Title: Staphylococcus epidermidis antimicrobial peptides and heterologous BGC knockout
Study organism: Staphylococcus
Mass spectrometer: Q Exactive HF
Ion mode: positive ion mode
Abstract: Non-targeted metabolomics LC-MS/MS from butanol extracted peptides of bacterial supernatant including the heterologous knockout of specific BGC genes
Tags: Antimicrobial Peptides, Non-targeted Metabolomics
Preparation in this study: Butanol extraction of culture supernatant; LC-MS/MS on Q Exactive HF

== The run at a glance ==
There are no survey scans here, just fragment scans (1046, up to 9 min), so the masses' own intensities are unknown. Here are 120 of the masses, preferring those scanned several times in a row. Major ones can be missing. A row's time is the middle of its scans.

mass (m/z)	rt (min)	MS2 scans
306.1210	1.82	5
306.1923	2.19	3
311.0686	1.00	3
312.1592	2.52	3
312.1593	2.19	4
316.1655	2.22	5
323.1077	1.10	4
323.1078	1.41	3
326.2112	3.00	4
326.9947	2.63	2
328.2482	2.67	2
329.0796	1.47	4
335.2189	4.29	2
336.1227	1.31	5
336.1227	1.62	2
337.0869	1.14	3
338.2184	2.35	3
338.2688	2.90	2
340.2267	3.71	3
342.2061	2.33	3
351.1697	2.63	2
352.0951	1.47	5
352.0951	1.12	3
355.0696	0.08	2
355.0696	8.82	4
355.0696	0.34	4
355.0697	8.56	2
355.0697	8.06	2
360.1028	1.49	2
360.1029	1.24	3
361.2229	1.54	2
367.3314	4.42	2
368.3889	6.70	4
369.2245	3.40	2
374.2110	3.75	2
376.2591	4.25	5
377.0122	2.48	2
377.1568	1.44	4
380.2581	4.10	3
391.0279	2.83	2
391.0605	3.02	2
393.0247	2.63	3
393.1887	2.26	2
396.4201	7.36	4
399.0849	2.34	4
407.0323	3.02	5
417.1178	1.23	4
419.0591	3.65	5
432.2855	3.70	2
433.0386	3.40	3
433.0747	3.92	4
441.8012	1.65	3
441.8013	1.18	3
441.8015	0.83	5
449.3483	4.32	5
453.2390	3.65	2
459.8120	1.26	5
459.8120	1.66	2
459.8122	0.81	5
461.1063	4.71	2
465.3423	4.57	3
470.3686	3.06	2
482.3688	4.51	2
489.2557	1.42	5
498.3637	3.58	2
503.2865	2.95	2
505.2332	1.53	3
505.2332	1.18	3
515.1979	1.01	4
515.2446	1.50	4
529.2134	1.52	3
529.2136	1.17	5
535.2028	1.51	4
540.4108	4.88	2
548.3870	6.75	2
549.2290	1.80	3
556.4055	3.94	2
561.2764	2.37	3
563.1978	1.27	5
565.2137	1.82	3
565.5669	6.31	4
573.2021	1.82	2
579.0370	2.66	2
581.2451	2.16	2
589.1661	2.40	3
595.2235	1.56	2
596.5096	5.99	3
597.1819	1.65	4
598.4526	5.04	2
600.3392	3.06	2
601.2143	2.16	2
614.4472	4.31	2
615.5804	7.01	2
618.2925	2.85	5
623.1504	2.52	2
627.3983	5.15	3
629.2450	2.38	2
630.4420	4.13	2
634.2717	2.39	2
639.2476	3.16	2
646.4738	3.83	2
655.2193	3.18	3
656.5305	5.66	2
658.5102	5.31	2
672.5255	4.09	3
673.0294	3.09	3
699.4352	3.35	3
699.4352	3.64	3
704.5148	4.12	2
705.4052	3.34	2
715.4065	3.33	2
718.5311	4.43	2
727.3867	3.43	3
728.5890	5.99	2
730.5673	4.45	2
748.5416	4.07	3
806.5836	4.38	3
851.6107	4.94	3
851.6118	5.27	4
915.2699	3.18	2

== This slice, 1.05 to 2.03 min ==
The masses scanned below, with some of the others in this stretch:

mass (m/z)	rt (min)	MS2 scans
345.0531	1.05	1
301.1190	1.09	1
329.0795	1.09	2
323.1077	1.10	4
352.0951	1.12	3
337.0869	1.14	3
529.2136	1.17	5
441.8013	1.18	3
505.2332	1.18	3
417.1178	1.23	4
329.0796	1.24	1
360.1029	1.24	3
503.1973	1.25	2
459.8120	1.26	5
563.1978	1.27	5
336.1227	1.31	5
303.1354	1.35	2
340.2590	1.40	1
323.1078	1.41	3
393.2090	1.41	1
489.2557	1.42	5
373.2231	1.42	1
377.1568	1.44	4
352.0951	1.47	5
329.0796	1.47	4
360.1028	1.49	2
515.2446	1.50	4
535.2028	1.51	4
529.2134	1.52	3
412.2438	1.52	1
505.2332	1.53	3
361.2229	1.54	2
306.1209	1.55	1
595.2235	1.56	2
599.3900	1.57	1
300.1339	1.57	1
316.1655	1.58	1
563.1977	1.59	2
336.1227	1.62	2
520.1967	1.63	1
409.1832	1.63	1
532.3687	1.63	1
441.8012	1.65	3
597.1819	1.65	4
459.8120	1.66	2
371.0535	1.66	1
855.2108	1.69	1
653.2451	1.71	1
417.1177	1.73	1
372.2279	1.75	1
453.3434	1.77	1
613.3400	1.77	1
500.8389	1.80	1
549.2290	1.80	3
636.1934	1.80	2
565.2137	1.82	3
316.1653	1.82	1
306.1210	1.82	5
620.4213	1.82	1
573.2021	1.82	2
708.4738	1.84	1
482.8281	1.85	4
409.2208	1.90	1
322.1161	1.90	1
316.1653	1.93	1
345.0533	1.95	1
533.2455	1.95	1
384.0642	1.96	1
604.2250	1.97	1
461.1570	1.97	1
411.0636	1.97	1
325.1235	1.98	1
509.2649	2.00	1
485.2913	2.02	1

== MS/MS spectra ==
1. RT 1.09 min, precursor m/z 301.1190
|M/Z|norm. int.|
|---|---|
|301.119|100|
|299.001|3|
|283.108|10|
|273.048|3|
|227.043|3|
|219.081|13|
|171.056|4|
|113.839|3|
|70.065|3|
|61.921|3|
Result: Precursor loses H2O to 283.108. Formula candidates: C16H17N2O4+ 0.58. If right, neutral C16H16N2O4, [M+H]+. If C16H17N2O4+: assigned ions: 283.108 C16H15N2O3+, 171.056 C10H7N2O+, 70.065 C4H8N+. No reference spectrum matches.

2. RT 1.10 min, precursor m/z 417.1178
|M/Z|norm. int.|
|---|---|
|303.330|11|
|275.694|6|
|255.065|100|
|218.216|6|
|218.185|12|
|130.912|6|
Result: Ion formula C21H21O9+; adduct and structure open.
Possible structures for C21H20O9 [M+H]+ (probability):
Daidzin, O=c1c(-c2ccc(O)cc2)coc2cc(OC3OC(CO)C(O)C(O)C3O)ccc12 13%
none of these 87%
Peak assignments:
255.065 = C15H11O4+

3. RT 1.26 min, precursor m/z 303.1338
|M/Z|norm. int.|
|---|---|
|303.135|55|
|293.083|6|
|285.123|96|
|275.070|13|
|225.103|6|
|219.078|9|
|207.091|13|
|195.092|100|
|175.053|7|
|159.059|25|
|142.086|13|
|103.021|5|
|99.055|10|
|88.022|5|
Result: [M+H]+ of C16H18N2O4; best candidate, uncertain: Aspergillspin B, OCC(O)C(O)CC(O)c1nccc2c1[nH]c1ccccc12.

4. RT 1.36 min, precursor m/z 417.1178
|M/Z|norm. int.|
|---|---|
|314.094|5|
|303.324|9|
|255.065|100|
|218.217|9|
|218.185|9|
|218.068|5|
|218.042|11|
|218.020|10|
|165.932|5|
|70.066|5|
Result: Ion formula C21H21O9+; adduct and structure open.
Possible structures for C21H20O9 [M+H]+ (probability):
Daidzin, O=c1c(-c2ccc(O)cc2)coc2cc(OC3OC(CO)C(O)C(O)C3O)ccc12 13%
none of these 87%
Peak assignments:
218.042 = C8H10O7+•
255.065 = C15H11O4+

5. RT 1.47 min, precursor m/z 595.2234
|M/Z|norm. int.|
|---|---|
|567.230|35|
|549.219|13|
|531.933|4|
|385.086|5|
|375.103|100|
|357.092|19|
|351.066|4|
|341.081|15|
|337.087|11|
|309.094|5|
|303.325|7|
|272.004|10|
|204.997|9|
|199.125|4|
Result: Level 4: C33H33F3N2O3S | [M+H]+.
Peak assignments:
309.094 = C19H17O2S+
357.092 = C21H16F3S+
385.086 = C25H15F2S+
549.219 = C32H32F3N2OS+
567.230 = C32H34F3N2O2S+

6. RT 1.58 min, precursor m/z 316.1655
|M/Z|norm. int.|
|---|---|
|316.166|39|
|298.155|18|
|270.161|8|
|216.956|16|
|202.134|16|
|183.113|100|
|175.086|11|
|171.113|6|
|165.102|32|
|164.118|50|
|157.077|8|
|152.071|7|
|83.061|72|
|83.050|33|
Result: Ion formula C17H22N3O3+; adduct and structure open.
Peak assignments:
83.050 = C5H7O+
83.061 = C4H7N2+
152.071 = C8H10NO2+
157.077 = C10H9N2+
164.118 = C9H14N3+
165.102 = C9H13N2O+
171.113 = C8H15N2O2+
183.113 = C9H15N2O2+
202.134 = C12H16N3+
270.161 = C16H20N3O+
316.166 = C17H22N3O3+ precursor

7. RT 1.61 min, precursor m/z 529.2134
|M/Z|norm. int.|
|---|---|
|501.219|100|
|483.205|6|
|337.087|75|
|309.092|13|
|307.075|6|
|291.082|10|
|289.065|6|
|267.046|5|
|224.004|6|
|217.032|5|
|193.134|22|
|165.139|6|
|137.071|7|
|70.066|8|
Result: Precursor loses CO to 501.219. Small ions: 165.139 C10H17N2+, 137.071 C7H9N2O+. No formula scored well. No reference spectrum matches.

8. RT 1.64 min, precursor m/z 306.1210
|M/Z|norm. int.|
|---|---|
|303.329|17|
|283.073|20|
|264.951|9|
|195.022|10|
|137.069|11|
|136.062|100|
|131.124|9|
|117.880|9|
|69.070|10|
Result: Small ions: 136.062 C5H6N5+, 69.070 C5H9+. Possible markers: 136.062 (protonated adenine). No formula scored well. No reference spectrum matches.

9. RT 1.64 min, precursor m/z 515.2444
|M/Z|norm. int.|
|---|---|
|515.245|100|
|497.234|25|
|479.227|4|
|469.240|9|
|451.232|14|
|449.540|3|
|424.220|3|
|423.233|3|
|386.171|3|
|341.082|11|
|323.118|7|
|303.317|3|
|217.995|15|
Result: Precursor loses H2O to 497.234, CH2O2 to 469.240. No formula scored well. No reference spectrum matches.

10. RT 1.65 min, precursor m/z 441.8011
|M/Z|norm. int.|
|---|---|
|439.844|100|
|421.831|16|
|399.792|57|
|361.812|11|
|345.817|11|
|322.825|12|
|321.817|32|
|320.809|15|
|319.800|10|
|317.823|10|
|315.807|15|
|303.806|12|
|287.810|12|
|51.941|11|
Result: Reads as inorganic or metal-containing ion.

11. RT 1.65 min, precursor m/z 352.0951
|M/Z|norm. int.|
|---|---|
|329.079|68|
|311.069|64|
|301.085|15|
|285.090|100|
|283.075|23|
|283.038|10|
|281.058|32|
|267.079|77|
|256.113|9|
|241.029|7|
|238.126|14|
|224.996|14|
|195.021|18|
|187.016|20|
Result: Reads as iron adduct ion (FeC14H22N3O4+).

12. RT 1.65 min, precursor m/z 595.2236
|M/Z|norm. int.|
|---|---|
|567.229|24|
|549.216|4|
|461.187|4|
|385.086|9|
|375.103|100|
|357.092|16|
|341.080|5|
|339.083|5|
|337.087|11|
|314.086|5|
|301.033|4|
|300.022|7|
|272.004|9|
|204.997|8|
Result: C33H34F3N2O3S+ fits the precursor's mass; [M+H]+ of C33H33F3N2O3S. Structure not assigned.
Peak assignments:
314.086 = C17H16NO3S+
385.086 = C25H15F2S+
567.229 = C32H34F3N2O2S+

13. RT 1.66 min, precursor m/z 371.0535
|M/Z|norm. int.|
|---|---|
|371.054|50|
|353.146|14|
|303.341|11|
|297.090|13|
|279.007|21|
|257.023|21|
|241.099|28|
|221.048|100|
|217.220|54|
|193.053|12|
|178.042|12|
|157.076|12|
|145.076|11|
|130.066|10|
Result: Small ions: 157.076 C10H9N2+, 145.076 C9H9N2+, 130.066 C9H8N+. No formula scored well. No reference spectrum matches.

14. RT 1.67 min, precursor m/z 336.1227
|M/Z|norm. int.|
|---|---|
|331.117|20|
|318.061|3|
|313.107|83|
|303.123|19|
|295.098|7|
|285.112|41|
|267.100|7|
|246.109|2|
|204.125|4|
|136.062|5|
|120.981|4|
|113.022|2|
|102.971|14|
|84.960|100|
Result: Reads as calcium adduct ion (CaC14H22N3O4+).

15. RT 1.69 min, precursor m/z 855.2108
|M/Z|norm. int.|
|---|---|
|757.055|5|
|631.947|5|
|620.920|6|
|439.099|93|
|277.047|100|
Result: Ion formula C42H40NaO18+; adduct and structure open. Likely class: Anthracenes.
Peak assignments:
277.047 = C15H10NaO4+

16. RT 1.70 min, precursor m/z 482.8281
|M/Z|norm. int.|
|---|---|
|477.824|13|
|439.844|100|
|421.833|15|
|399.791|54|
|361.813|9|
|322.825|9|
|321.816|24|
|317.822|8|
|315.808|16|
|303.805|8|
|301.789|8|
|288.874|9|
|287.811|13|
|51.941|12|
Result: Reads as inorganic or metal-containing ion.

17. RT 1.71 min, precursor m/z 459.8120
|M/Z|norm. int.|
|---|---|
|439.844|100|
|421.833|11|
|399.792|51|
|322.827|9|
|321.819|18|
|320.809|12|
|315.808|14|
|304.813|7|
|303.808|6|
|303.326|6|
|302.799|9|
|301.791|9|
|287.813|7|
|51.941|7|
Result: Reads as inorganic or metal-containing ion.

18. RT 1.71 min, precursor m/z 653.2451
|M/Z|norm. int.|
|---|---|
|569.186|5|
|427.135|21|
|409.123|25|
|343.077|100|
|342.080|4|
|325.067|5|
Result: Formula only (level 4): ion C23H43ClFN4O14+; adduct uncertain.
Peak assignments:
427.135 = C12H28ClN2O12+
569.186 = C21H34ClN4O12+

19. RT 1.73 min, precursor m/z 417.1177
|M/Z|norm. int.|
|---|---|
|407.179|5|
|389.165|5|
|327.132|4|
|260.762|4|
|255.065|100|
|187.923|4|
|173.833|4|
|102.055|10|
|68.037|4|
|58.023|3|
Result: [M+H]+ of C21H20O9; a weak lead is Daidzin, O=c1c(-c2ccc(O)cc2)coc2cc(OC3OC(CO)C(O)C(O)C3O)ccc12 or something close to it.
Possible structures for C21H20O9 [M+H]+ (probability):
Daidzin, O=c1c(-c2ccc(O)cc2)coc2cc(OC3OC(CO)C(O)C(O)C3O)ccc12 45%
none of these 55%
Peak assignments:
255.065 = C15H11O4+

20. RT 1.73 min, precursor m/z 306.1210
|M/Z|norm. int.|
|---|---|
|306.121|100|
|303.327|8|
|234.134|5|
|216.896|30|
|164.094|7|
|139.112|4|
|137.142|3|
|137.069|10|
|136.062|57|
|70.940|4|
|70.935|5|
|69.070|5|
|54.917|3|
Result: Small ions: 164.094 C7H10N5+, 139.112 C9H15O+, 136.062 C5H6N5+, 69.070 C5H9+. Possible markers: 136.062 (protonated adenine). No formula scored well. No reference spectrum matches.

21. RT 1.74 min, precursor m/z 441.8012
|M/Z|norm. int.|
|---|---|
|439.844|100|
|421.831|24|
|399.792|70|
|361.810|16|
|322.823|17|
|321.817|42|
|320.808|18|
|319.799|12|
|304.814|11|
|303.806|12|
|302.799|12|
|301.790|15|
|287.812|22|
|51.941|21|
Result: Reads as inorganic or metal-containing ion.

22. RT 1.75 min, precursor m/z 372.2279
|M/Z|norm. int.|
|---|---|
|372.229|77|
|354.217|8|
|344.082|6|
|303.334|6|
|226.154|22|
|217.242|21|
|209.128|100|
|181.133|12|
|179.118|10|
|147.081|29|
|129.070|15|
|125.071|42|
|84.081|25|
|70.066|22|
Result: C21H30N3O3+; most likely C21H29N3O3 as [M+H]+. No structure assigned.
Peak assignments:
70.066 = C4H8N+
84.081 = C5H10N+
125.071 = C6H9N2O+
129.070 = C10H9+
147.081 = C10H11O+
179.118 = C10H15N2O+
181.133 = C10H17N2O+
209.128 = C11H17N2O2+
372.229 = C21H30N3O3+ precursor

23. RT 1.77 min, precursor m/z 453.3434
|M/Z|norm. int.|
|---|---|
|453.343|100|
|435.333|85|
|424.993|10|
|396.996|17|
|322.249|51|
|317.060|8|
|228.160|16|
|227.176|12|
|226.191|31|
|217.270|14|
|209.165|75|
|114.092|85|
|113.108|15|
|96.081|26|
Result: Ion formula C24H45N4O4+; adduct and structure open. Likely class: Lactams.
Peak assignments:
96.081 = C6H10N+
113.108 = C6H13N2+
114.092 = C6H12NO+
209.165 = C12H21N2O+
226.191 = C12H24N3O+
227.176 = C12H23N2O2+
228.160 = C12H22NO3+
322.249 = C18H32N3O2+
435.333 = C24H43N4O3+
453.343 = C24H45N4O4+ precursor

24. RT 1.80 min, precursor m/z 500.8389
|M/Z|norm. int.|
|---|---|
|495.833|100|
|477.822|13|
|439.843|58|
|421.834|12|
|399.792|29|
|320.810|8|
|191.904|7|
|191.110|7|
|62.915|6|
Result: Reads as inorganic or metal-containing ion.

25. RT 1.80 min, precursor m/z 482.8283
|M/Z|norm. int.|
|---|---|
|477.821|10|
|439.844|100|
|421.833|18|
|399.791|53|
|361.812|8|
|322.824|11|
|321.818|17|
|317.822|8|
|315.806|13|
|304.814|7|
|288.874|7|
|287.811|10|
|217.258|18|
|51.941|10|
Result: Reads as inorganic or metal-containing ion.

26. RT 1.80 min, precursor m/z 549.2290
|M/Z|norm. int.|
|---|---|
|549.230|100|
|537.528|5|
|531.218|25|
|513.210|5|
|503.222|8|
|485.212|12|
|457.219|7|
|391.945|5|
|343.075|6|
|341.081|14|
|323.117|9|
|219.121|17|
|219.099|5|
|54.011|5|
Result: Precursor loses 2 H2O to 513.210. No formula scored well. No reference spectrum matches.

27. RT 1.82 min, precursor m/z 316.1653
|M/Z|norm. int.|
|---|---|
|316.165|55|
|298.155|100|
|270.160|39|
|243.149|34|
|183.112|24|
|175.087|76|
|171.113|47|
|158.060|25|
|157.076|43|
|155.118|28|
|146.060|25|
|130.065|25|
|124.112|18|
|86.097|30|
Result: [M+H]+ of C17H21N3O3; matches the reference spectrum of CC(C)CC1NC(=O)C2CC3(O)c4ccccc4NC3N2C1=O. Stereochemistry is not determined. Belongs to Organoheterocyclic compounds > Indoles and derivatives.
Peak assignments:
86.097 = C5H12N+
130.065 = C9H8N+
146.060 = C9H8NO+
155.118 = C8H15N2O+
157.076 = C10H9N2+
158.060 = C10H8NO+
171.113 = C8H15N2O2+
175.087 = C10H11N2O+
183.112 = C9H15N2O2+
270.160 = C16H20N3O+
298.155 = C17H20N3O2+
316.165 = C17H22N3O3+ precursor

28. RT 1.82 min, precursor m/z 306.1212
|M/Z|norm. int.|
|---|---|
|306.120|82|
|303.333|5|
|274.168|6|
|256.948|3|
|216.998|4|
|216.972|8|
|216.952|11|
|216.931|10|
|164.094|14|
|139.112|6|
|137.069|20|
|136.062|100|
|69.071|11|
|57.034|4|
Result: Small ions: 164.094 C7H10N5+, 139.112 C9H15O+, 136.062 C5H6N5+. Possible markers: 136.062 (protonated adenine). No formula scored well. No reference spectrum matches.

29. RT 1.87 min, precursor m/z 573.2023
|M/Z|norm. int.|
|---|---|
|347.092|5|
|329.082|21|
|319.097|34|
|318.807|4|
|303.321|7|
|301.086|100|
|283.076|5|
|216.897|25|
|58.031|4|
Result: Formula candidates: C35H29N2O6+ 0.31. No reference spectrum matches.

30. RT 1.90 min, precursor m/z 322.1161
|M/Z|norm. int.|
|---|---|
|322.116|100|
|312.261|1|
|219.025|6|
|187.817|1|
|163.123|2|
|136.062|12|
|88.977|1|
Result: Small ions: 163.123 C10H15N2+, 136.062 C5H6N5+. Possible markers: 136.062 (protonated adenine). No formula scored well. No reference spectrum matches.

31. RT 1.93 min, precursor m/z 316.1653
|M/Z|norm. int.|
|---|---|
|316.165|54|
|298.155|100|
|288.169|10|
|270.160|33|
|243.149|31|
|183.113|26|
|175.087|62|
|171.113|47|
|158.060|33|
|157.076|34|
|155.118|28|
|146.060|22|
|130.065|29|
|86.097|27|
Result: Level 2: C17H21N3O3 | [M+H]+ | CC(C)CC1NC(=O)C2CC3(O)c4ccccc4NC3N2C1=O No standard was run, so an isomer is possible. Compound class: Indoles and derivatives.
Peak assignments:
86.097 = C5H12N+
130.065 = C9H8N+
146.060 = C9H8NO+
155.118 = C8H15N2O+
157.076 = C10H9N2+
158.060 = C10H8NO+
171.113 = C8H15N2O2+
175.087 = C10H11N2O+
183.113 = C9H15N2O2+
243.149 = C15H19N2O+
270.160 = C16H20N3O+
316.165 = C17H22N3O3+ precursor

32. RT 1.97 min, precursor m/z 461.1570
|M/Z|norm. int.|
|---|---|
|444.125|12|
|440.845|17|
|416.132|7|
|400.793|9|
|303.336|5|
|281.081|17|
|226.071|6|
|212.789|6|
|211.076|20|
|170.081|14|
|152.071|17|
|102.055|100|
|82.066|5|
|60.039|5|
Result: Small ions: 170.081 C8H12NO3+, 152.071 C8H10NO2+, 102.055 C4H8NO2+. No formula scored well. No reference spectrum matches.

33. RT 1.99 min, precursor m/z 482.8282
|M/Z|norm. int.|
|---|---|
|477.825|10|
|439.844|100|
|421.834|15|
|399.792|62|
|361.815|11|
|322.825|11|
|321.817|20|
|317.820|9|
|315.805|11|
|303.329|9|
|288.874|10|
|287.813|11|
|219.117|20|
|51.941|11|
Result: Reads as inorganic or metal-containing ion.

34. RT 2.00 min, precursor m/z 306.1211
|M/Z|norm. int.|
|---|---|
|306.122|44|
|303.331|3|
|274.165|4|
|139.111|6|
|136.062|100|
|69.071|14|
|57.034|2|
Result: Small ions: 136.062 C5H6N5+, 69.071 C5H9+. Possible markers: 136.062 (protonated adenine). No formula scored well. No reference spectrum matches.

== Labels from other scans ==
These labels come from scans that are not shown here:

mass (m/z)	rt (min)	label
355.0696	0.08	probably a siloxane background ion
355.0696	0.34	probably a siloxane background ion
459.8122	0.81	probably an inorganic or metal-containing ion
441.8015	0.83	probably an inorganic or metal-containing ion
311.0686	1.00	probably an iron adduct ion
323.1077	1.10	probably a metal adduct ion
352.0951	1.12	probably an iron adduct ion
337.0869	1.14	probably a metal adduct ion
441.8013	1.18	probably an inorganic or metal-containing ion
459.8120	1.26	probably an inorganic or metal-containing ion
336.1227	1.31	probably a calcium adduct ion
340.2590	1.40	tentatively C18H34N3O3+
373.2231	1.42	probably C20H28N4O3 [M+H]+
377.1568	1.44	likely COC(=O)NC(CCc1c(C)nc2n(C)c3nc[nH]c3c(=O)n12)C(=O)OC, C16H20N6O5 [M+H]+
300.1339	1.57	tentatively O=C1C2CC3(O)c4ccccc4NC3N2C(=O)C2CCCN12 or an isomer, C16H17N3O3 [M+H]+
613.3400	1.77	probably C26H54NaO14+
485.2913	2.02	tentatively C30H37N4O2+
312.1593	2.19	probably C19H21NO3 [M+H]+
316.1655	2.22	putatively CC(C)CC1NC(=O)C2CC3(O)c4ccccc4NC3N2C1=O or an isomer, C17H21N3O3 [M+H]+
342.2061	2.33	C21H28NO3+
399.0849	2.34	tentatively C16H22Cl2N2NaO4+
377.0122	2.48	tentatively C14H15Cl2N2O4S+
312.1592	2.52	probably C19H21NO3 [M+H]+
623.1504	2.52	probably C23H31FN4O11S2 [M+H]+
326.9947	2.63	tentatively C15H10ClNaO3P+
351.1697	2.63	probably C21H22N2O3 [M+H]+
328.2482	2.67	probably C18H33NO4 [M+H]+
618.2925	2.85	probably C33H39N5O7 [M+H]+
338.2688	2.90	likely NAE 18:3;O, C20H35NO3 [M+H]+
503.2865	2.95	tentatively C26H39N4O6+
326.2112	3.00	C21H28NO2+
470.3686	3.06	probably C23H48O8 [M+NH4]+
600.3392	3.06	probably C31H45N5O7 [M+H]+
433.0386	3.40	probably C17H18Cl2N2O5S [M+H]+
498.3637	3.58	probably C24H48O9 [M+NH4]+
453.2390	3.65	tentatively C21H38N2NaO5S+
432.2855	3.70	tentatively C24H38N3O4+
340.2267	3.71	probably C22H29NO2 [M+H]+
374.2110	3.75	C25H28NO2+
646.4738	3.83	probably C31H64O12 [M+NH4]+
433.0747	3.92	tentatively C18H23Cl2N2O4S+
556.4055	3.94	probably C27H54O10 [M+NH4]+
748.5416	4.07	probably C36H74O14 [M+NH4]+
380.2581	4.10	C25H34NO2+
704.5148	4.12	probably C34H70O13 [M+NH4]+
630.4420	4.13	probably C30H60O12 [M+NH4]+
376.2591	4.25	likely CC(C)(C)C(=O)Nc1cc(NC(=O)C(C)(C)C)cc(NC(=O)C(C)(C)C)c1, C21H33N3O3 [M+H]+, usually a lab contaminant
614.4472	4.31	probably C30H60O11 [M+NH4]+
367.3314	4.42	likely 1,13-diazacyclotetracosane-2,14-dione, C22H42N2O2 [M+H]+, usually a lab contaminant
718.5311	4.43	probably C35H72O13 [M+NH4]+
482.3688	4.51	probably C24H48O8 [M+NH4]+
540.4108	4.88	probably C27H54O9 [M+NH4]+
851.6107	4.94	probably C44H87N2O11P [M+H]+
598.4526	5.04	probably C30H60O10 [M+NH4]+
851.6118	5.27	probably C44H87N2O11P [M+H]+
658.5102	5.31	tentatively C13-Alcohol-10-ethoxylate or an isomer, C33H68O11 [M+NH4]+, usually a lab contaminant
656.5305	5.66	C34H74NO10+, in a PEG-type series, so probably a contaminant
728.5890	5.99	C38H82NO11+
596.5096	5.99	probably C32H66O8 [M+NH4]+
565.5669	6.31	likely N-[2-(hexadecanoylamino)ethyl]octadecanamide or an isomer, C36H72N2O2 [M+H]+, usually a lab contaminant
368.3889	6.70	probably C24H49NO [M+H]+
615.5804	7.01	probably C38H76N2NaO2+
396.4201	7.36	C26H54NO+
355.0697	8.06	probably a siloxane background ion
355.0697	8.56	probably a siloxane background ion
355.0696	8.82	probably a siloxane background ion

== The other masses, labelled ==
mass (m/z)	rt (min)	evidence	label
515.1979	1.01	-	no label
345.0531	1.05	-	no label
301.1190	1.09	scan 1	no label
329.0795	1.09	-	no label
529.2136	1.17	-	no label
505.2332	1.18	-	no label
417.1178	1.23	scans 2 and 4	C21H21O9+
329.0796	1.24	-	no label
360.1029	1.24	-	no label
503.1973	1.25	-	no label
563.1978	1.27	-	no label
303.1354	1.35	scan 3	tentatively Aspergillspin B, C16H18N2O4 [M+H]+
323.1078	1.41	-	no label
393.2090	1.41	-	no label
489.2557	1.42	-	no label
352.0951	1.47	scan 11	probably an iron adduct ion
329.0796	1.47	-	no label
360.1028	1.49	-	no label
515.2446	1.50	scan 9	no label
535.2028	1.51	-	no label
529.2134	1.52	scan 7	no label
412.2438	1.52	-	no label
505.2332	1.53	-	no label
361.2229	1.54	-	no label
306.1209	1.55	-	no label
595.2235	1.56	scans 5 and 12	probably C33H33F3N2O3S [M+H]+
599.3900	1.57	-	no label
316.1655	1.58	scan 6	C17H22N3O3+
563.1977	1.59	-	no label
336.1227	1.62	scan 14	probably a calcium adduct ion
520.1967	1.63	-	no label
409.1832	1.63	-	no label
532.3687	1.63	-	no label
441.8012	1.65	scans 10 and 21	probably an inorganic or metal-containing ion
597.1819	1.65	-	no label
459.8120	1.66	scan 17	probably an inorganic or metal-containing ion
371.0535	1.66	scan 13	no label
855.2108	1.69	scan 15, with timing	probably [2M+Na]+ of the molecule that gives 417.1177 (tentatively Daidzin or an isomer)
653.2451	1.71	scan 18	C23H43ClFN4O14+
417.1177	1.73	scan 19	tentatively Daidzin or an isomer, C21H20O9 [M+H]+
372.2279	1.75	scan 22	probably C21H29N3O3 [M+H]+
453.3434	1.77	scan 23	C24H45N4O4+
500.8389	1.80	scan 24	probably an inorganic or metal-containing ion
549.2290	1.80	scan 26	no label
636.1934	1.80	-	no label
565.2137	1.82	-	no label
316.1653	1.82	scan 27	putatively CC(C)CC1NC(=O)C2CC3(O)c4ccccc4NC3N2C1=O or an isomer, C17H21N3O3 [M+H]+
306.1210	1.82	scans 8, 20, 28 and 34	no label
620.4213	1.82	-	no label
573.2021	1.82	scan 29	no label
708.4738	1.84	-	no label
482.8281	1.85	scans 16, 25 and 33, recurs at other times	probably an inorganic or metal-containing ion (perhaps background, or a peak's tail)
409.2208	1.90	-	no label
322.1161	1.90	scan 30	no label
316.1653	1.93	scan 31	putatively CC(C)CC1NC(=O)C2CC3(O)c4ccccc4NC3N2C1=O or an isomer, C17H21N3O3 [M+H]+
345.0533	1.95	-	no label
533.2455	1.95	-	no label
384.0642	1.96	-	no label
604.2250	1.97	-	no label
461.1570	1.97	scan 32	no label
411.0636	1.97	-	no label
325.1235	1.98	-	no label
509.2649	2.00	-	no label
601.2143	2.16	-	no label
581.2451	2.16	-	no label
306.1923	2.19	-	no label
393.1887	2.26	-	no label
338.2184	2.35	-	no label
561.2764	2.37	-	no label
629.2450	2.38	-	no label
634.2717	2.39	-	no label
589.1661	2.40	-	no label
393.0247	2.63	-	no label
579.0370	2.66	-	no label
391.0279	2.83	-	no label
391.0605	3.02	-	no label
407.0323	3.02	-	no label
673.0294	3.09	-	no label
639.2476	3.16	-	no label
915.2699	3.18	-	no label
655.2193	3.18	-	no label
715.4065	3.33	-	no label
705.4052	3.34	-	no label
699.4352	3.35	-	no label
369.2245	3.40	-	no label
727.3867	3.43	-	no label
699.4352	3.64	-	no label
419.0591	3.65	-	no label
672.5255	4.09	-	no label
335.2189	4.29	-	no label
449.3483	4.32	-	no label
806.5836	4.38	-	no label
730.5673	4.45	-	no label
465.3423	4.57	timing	probably [M+H]+ of the molecule that gives 482.3688 (C24H48O8)
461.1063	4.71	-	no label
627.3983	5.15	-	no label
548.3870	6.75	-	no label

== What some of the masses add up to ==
- At 1.73 min, 2 masses probably come from one molecule, tentatively Daidzin or an isomer (C21H20O9): 417.1177 [M+H]+ and 855.2108 [2M+Na]+.
- At 4.51 min, 2 masses probably come from one molecule, C24H48O8: 482.3688 [M+NH4]+ and 465.3423 [M+H]+.